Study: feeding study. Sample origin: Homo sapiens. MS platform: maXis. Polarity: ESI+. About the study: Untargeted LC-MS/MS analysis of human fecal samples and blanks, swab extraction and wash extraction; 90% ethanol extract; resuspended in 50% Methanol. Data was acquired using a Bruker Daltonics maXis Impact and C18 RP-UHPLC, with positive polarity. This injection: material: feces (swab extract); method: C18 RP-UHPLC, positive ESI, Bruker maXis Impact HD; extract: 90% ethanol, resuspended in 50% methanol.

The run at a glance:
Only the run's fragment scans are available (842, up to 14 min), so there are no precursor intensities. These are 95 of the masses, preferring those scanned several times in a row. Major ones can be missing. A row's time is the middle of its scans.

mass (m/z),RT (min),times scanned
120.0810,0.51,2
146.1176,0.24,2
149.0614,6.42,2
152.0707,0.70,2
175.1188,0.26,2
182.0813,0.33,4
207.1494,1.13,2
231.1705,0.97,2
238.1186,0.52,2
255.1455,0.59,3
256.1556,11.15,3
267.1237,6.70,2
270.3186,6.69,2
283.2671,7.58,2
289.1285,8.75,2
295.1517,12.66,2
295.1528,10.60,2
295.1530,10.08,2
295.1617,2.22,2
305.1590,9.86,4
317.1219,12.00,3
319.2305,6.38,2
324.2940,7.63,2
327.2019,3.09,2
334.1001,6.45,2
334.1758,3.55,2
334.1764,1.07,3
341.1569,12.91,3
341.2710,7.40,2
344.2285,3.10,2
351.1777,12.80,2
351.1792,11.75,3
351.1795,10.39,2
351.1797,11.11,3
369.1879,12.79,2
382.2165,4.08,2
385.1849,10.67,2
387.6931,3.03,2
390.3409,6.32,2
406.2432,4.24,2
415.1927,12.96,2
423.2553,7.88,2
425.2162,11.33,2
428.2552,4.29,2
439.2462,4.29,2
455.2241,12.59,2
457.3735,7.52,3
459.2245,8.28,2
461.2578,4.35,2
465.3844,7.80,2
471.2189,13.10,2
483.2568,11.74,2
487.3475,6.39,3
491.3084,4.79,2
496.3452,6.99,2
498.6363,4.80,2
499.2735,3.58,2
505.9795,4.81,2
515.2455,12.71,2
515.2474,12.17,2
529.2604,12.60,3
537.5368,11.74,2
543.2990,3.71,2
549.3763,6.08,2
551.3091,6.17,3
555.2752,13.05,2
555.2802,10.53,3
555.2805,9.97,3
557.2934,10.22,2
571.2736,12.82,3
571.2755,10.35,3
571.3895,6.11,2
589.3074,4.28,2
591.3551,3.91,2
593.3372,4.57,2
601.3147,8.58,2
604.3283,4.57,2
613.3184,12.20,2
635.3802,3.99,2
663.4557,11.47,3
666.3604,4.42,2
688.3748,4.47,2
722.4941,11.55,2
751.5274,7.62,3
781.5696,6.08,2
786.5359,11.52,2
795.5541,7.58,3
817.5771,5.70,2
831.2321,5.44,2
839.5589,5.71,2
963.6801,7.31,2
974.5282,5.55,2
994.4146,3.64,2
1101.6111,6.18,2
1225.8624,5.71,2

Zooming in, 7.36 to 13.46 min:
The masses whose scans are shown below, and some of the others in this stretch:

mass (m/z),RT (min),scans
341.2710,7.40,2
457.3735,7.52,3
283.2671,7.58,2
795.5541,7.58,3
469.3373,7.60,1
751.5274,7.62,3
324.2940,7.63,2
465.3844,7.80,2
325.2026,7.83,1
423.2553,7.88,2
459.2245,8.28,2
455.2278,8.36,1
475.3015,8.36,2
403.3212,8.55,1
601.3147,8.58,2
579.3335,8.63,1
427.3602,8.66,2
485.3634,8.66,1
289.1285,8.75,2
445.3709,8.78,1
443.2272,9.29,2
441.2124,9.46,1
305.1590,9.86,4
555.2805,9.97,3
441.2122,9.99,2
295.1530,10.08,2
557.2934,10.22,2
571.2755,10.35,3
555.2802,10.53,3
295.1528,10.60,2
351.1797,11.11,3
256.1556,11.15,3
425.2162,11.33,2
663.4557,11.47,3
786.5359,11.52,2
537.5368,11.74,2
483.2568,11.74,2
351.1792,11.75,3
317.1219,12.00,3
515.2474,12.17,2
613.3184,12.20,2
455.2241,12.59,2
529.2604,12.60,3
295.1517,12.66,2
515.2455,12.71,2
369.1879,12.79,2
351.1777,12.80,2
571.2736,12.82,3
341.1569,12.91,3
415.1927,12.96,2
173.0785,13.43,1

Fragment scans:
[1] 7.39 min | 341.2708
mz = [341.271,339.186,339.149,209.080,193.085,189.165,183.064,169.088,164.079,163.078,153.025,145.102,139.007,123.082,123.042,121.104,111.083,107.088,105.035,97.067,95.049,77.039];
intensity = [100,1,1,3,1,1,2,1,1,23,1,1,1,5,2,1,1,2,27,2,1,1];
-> Ion formula probably C20H37O4+. This scan alone may not settle the call.
Peak formulas, by exact mass: 341.271: C20H37O4+ precursor; 169.088: C9H13O3+ (loss of C11H24O); 145.102: C11H13+; 123.082: C8H11O+; 123.042: C7H7O2+; 105.035: C7H5O+; 95.049: C6H7O+

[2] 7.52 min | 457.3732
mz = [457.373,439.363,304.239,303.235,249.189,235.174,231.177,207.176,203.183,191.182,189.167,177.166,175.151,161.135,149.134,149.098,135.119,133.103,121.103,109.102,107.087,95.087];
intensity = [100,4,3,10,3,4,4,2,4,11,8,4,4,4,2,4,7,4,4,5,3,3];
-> Ion C30H49O3+, likely [M+H]+ of C30H48O3; structure open.

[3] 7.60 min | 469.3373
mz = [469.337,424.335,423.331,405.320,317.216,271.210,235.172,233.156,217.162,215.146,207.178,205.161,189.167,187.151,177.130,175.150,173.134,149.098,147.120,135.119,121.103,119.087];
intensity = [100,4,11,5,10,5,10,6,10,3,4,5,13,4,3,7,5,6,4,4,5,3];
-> Ion formula C30H45O4+; adduct and structure open.

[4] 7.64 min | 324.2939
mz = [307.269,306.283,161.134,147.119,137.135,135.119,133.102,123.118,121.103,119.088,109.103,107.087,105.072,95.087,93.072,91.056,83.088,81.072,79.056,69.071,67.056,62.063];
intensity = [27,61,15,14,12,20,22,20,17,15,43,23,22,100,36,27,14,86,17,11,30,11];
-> Ion formula probably C20H38NO2+.
Peak formulas, by exact mass: 161.134: C12H17+; 147.119: C11H15+; 135.119: C10H15+ (loss of C10H23NO2); 133.102: C10H13+; 123.118: C9H15+; 109.103: C8H13+; 107.087: C8H11+; 105.072: C8H9+; 95.087: C7H11+; 91.056: C7H7+; 81.072: C6H9+; 79.056: C6H7+; 69.071: C5H9+; 67.056: C5H7+

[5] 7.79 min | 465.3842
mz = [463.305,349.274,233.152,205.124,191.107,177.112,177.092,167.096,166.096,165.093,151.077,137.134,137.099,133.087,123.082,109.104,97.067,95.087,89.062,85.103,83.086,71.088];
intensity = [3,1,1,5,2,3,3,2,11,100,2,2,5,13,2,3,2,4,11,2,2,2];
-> Ion formula probably C25H53O7+. Much of the strong signal is not assigned to this ion.

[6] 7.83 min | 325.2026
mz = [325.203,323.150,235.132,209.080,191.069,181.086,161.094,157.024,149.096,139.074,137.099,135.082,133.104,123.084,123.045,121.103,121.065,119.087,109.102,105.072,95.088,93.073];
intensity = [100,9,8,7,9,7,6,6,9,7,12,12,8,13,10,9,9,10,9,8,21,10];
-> Ion formula probably C18H29O5+. This scan alone may not settle the call.

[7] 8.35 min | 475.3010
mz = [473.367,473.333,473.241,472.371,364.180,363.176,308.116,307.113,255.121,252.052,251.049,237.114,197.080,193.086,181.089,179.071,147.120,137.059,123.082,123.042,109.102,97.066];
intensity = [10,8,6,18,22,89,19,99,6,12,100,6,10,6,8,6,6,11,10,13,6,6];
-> Ion formula probably C28H44O4P+.

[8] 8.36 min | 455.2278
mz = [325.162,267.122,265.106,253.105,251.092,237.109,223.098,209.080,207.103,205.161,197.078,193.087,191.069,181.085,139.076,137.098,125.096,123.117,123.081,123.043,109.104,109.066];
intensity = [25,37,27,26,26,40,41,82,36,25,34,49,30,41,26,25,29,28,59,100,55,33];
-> Ion C21H36NaO9+, likely [M+Na]+ of C21H36O9; structure open. This scan alone may not settle the call.
Peak formulas, by exact mass: 265.106: C12H18NaO5+ (loss of C9H18O4); 251.092: C11H16NaO5+; 237.109: C11H18NaO4+; 223.098: C12H15O4+; 207.103: C12H15O3+; 205.161: C14H21O+; 197.078: C8H14NaO4+; 193.087: C11H13O3+; 139.076: C8H11O2+; 137.098: C9H13O+; 125.096: C8H13O+; 123.117: C9H15+; 123.081: C8H11O+; 109.066: C7H9O+

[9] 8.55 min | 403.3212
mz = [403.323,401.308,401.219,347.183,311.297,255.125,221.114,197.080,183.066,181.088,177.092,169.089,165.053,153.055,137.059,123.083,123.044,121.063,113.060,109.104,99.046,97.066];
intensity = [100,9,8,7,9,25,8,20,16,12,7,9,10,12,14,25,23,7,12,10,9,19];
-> Ion formula probably C26H43O3+. This scan alone may not settle the call.

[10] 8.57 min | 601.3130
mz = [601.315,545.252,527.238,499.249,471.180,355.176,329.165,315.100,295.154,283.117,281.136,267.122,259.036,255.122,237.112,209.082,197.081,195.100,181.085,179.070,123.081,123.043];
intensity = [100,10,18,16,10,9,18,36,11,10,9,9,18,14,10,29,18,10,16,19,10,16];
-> Ion formula probably C28H51NaO10P+. This scan alone may not settle the call.
Peak formulas, by exact mass: 601.315: C28H51NaO10P+ precursor; 545.252: C24H43NaO10P+ (loss of C4H8); 527.238: C24H41NaO9P+ (loss of C4H10O); 471.180: C20H33NaO9P+ (loss of C8H18O); 209.082: C11H13O4+; 197.081: C10H13O4+; 123.081: C8H11O+

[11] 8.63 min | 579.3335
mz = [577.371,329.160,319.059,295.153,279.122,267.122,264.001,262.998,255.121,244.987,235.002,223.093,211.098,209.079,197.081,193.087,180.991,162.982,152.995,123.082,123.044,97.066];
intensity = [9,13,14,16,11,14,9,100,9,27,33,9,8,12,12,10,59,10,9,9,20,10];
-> Ion formula probably C28H52O10P+. Another ion of the same compound would help confirm this.
Peak formulas, by exact mass: 329.160: C16H25O7+; 295.153: C16H23O5+; 279.122: C15H19O5+; 267.122: C14H19O5+; 255.121: C13H19O5+; 244.987: C8H6O7P+; 211.098: C11H15O4+; 209.079: C11H13O4+; 197.081: C10H13O4+; 193.087: C11H13O3+; 180.991: C4H6O6P+; 152.995: C3H6O5P+; 123.082: C8H11O+; 123.044: C7H7O2+; 97.066: C6H9O+

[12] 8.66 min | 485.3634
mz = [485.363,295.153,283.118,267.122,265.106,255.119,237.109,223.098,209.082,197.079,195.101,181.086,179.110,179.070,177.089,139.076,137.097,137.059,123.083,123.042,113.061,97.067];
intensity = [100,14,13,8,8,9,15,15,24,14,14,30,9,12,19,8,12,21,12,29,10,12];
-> Ion formula probably C31H49O4+.
Peak formulas, by exact mass: 485.363: C31H49O4+ precursor; 223.098: C12H15O4+; 209.082: C11H13O4+; 197.079: C10H13O4+; 195.101: C11H15O3+; 181.086: C10H13O3+; 179.070: C10H11O3+; 177.089: C11H13O2+; 139.076: C8H11O2+; 137.097: C9H13O+; 137.059: C8H9O2+; 123.042: C7H7O2+; 113.061: C6H9O2+

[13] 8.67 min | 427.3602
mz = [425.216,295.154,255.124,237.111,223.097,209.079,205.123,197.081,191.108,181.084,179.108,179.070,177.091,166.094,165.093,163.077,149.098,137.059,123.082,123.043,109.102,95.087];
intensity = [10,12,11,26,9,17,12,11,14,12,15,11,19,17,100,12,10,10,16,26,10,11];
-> Ion formula probably C29H47O2+. This scan alone may not settle the call.
Peak formulas, by exact mass: 205.123: C13H17O2+; 191.108: C12H15O2+; 179.108: C11H15O2+; 177.091: C11H13O2+; 165.093: C10H13O2+; 163.077: C10H11O2+; 137.059: C8H9O2+; 123.082: C8H11O+; 123.043: C7H7O2+; 109.102: C8H13+; 95.087: C7H11+

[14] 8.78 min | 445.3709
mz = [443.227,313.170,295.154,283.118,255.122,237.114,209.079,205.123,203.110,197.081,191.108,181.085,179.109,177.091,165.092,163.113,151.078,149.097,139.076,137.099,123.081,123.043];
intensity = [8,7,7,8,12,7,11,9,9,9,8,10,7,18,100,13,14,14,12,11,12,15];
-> Ion formula probably C29H49O3+. This scan alone may not settle the call.
Peak formulas, by exact mass: 205.123: C13H17O2+; 191.108: C12H15O2+; 181.085: C10H13O3+; 179.109: C11H15O2+; 177.091: C11H13O2+; 165.092: C10H13O2+; 163.113: C11H15O+; 149.097: C10H13O+; 139.076: C8H11O2+; 123.081: C8H11O+; 123.043: C7H7O2+

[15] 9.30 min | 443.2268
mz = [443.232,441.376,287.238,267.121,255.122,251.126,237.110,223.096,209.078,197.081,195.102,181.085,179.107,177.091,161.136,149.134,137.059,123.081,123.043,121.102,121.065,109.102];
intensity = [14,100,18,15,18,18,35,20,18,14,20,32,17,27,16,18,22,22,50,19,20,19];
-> Ion formula probably C20H36NaO9+. This scan alone may not settle the call.
Peak formulas, by exact mass: 287.238: C18H32NaO+ (loss of C2H4O8); 267.121: C12H20NaO5+ (loss of C8H16O4); 251.126: C12H20NaO4+ (loss of C8H16O5); 197.081: C10H13O4+; 195.102: C11H15O3+; 179.107: C11H15O2+; 177.091: C11H13O2+; 149.134: C11H17+; 123.081: C8H11O+; 121.102: C9H13+; 121.065: C8H9O+; 109.102: C8H13+

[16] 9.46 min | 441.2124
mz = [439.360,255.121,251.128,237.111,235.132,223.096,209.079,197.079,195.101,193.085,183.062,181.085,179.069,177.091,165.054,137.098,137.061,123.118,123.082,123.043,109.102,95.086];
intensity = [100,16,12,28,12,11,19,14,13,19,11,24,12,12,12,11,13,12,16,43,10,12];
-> Ion formula probably C20H34NaO9+. This scan alone may not settle the call.
Peak formulas, by exact mass: 183.062: C7H12NaO4+; 137.098: C9H13O+; 137.061: C8H9O2+; 123.118: C9H15+; 123.082: C8H11O+; 109.102: C8H13+; 95.086: C7H11+

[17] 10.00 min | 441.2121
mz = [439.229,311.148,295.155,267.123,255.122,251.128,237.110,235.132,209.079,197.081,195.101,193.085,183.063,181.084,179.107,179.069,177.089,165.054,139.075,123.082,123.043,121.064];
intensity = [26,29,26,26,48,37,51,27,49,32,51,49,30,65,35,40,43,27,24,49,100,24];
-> Ion formula probably C20H34NaO9+. This scan alone may not settle the call.
Peak formulas, by exact mass: 197.081: C10H13O4+; 179.107: C11H15O2+; 123.082: C8H11O+

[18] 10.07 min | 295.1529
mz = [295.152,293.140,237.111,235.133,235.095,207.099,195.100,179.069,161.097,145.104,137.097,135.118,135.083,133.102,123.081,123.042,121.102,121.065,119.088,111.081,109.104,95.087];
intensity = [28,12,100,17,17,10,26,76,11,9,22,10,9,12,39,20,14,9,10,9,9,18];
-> Ion formula probably C16H23O5+. The call may need more than this one scan.
Peak formulas, by exact mass: 295.152: C16H23O5+ precursor; 237.111: C13H17O4+ (loss of C3H6O); 235.133: C14H19O3+ (loss of C2H4O2); 235.095: C13H15O4+ (loss of C3H8O); 195.100: C11H15O3+ (loss of C5H8O2); 179.069: C10H11O3+ (loss of C6H12O2); 161.097: C11H13O+ (loss of C5H10O4); 137.097: C9H13O+ (loss of C7H10O4); 135.118: C10H15+ (loss of C6H8O5); 133.102: C10H13+ (loss of C6H10O5); 123.081: C8H11O+ (loss of C8H12O4); 123.042: C7H7O2+ (loss of C9H16O3); 121.102: C9H13+ (loss of C7H10O5); 121.065: C8H9O+ (loss of C8H14O4); 111.081: C7H11O+ (loss of C9H12O4); 95.087: C7H11+

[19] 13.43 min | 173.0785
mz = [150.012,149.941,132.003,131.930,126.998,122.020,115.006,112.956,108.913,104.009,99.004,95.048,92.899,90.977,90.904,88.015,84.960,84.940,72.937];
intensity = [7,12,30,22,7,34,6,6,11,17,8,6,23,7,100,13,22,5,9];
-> Reads as inorganic or metal-containing ion.

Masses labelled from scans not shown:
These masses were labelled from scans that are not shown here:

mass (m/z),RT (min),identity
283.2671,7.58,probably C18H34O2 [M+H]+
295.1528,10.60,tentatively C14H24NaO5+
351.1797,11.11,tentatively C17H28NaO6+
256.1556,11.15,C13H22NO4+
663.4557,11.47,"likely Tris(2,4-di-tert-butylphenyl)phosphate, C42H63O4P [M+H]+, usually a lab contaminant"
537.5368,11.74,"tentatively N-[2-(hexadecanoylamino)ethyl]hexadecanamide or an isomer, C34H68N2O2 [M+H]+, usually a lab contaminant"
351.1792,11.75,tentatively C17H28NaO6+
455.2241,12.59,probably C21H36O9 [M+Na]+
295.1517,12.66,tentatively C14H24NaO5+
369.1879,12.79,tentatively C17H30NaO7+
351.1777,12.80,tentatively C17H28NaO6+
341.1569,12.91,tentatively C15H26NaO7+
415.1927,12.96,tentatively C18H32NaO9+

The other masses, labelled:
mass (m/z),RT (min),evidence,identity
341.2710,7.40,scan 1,tentatively C20H37O4+
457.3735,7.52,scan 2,probably C30H48O3 [M+H]+
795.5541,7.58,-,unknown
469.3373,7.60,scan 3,probably C30H45O4+
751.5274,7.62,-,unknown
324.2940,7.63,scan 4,tentatively C20H38NO2+
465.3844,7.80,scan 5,tentatively C25H53O7+ (the spectrum may be mixed)
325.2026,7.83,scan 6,tentatively C18H29O5+
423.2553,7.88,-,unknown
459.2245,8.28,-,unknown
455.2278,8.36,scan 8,probably C21H36O9 [M+Na]+
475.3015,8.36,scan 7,tentatively C28H44O4P+
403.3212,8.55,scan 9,tentatively C26H43O3+
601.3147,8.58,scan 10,tentatively C28H51NaO10P+
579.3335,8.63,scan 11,tentatively C28H52O10P+
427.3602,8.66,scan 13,tentatively C29H47O2+
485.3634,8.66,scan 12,tentatively C31H49O4+
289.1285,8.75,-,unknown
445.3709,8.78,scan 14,tentatively C29H49O3+
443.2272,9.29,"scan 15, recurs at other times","tentatively C20H36NaO9+ (perhaps background, or a peak's tail)"
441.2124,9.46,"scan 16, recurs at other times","tentatively C20H34NaO9+ (perhaps background, or a peak's tail)"
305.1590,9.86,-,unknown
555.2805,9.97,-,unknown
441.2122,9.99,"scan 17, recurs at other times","tentatively C20H34NaO9+ (perhaps background, or a peak's tail)"
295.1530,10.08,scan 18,tentatively C16H23O5+
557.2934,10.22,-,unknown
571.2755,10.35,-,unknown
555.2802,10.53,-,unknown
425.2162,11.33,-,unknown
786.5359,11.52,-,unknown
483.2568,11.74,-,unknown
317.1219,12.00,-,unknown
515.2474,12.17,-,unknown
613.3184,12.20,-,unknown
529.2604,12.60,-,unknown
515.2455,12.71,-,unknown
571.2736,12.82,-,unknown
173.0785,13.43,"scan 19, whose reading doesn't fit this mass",unknown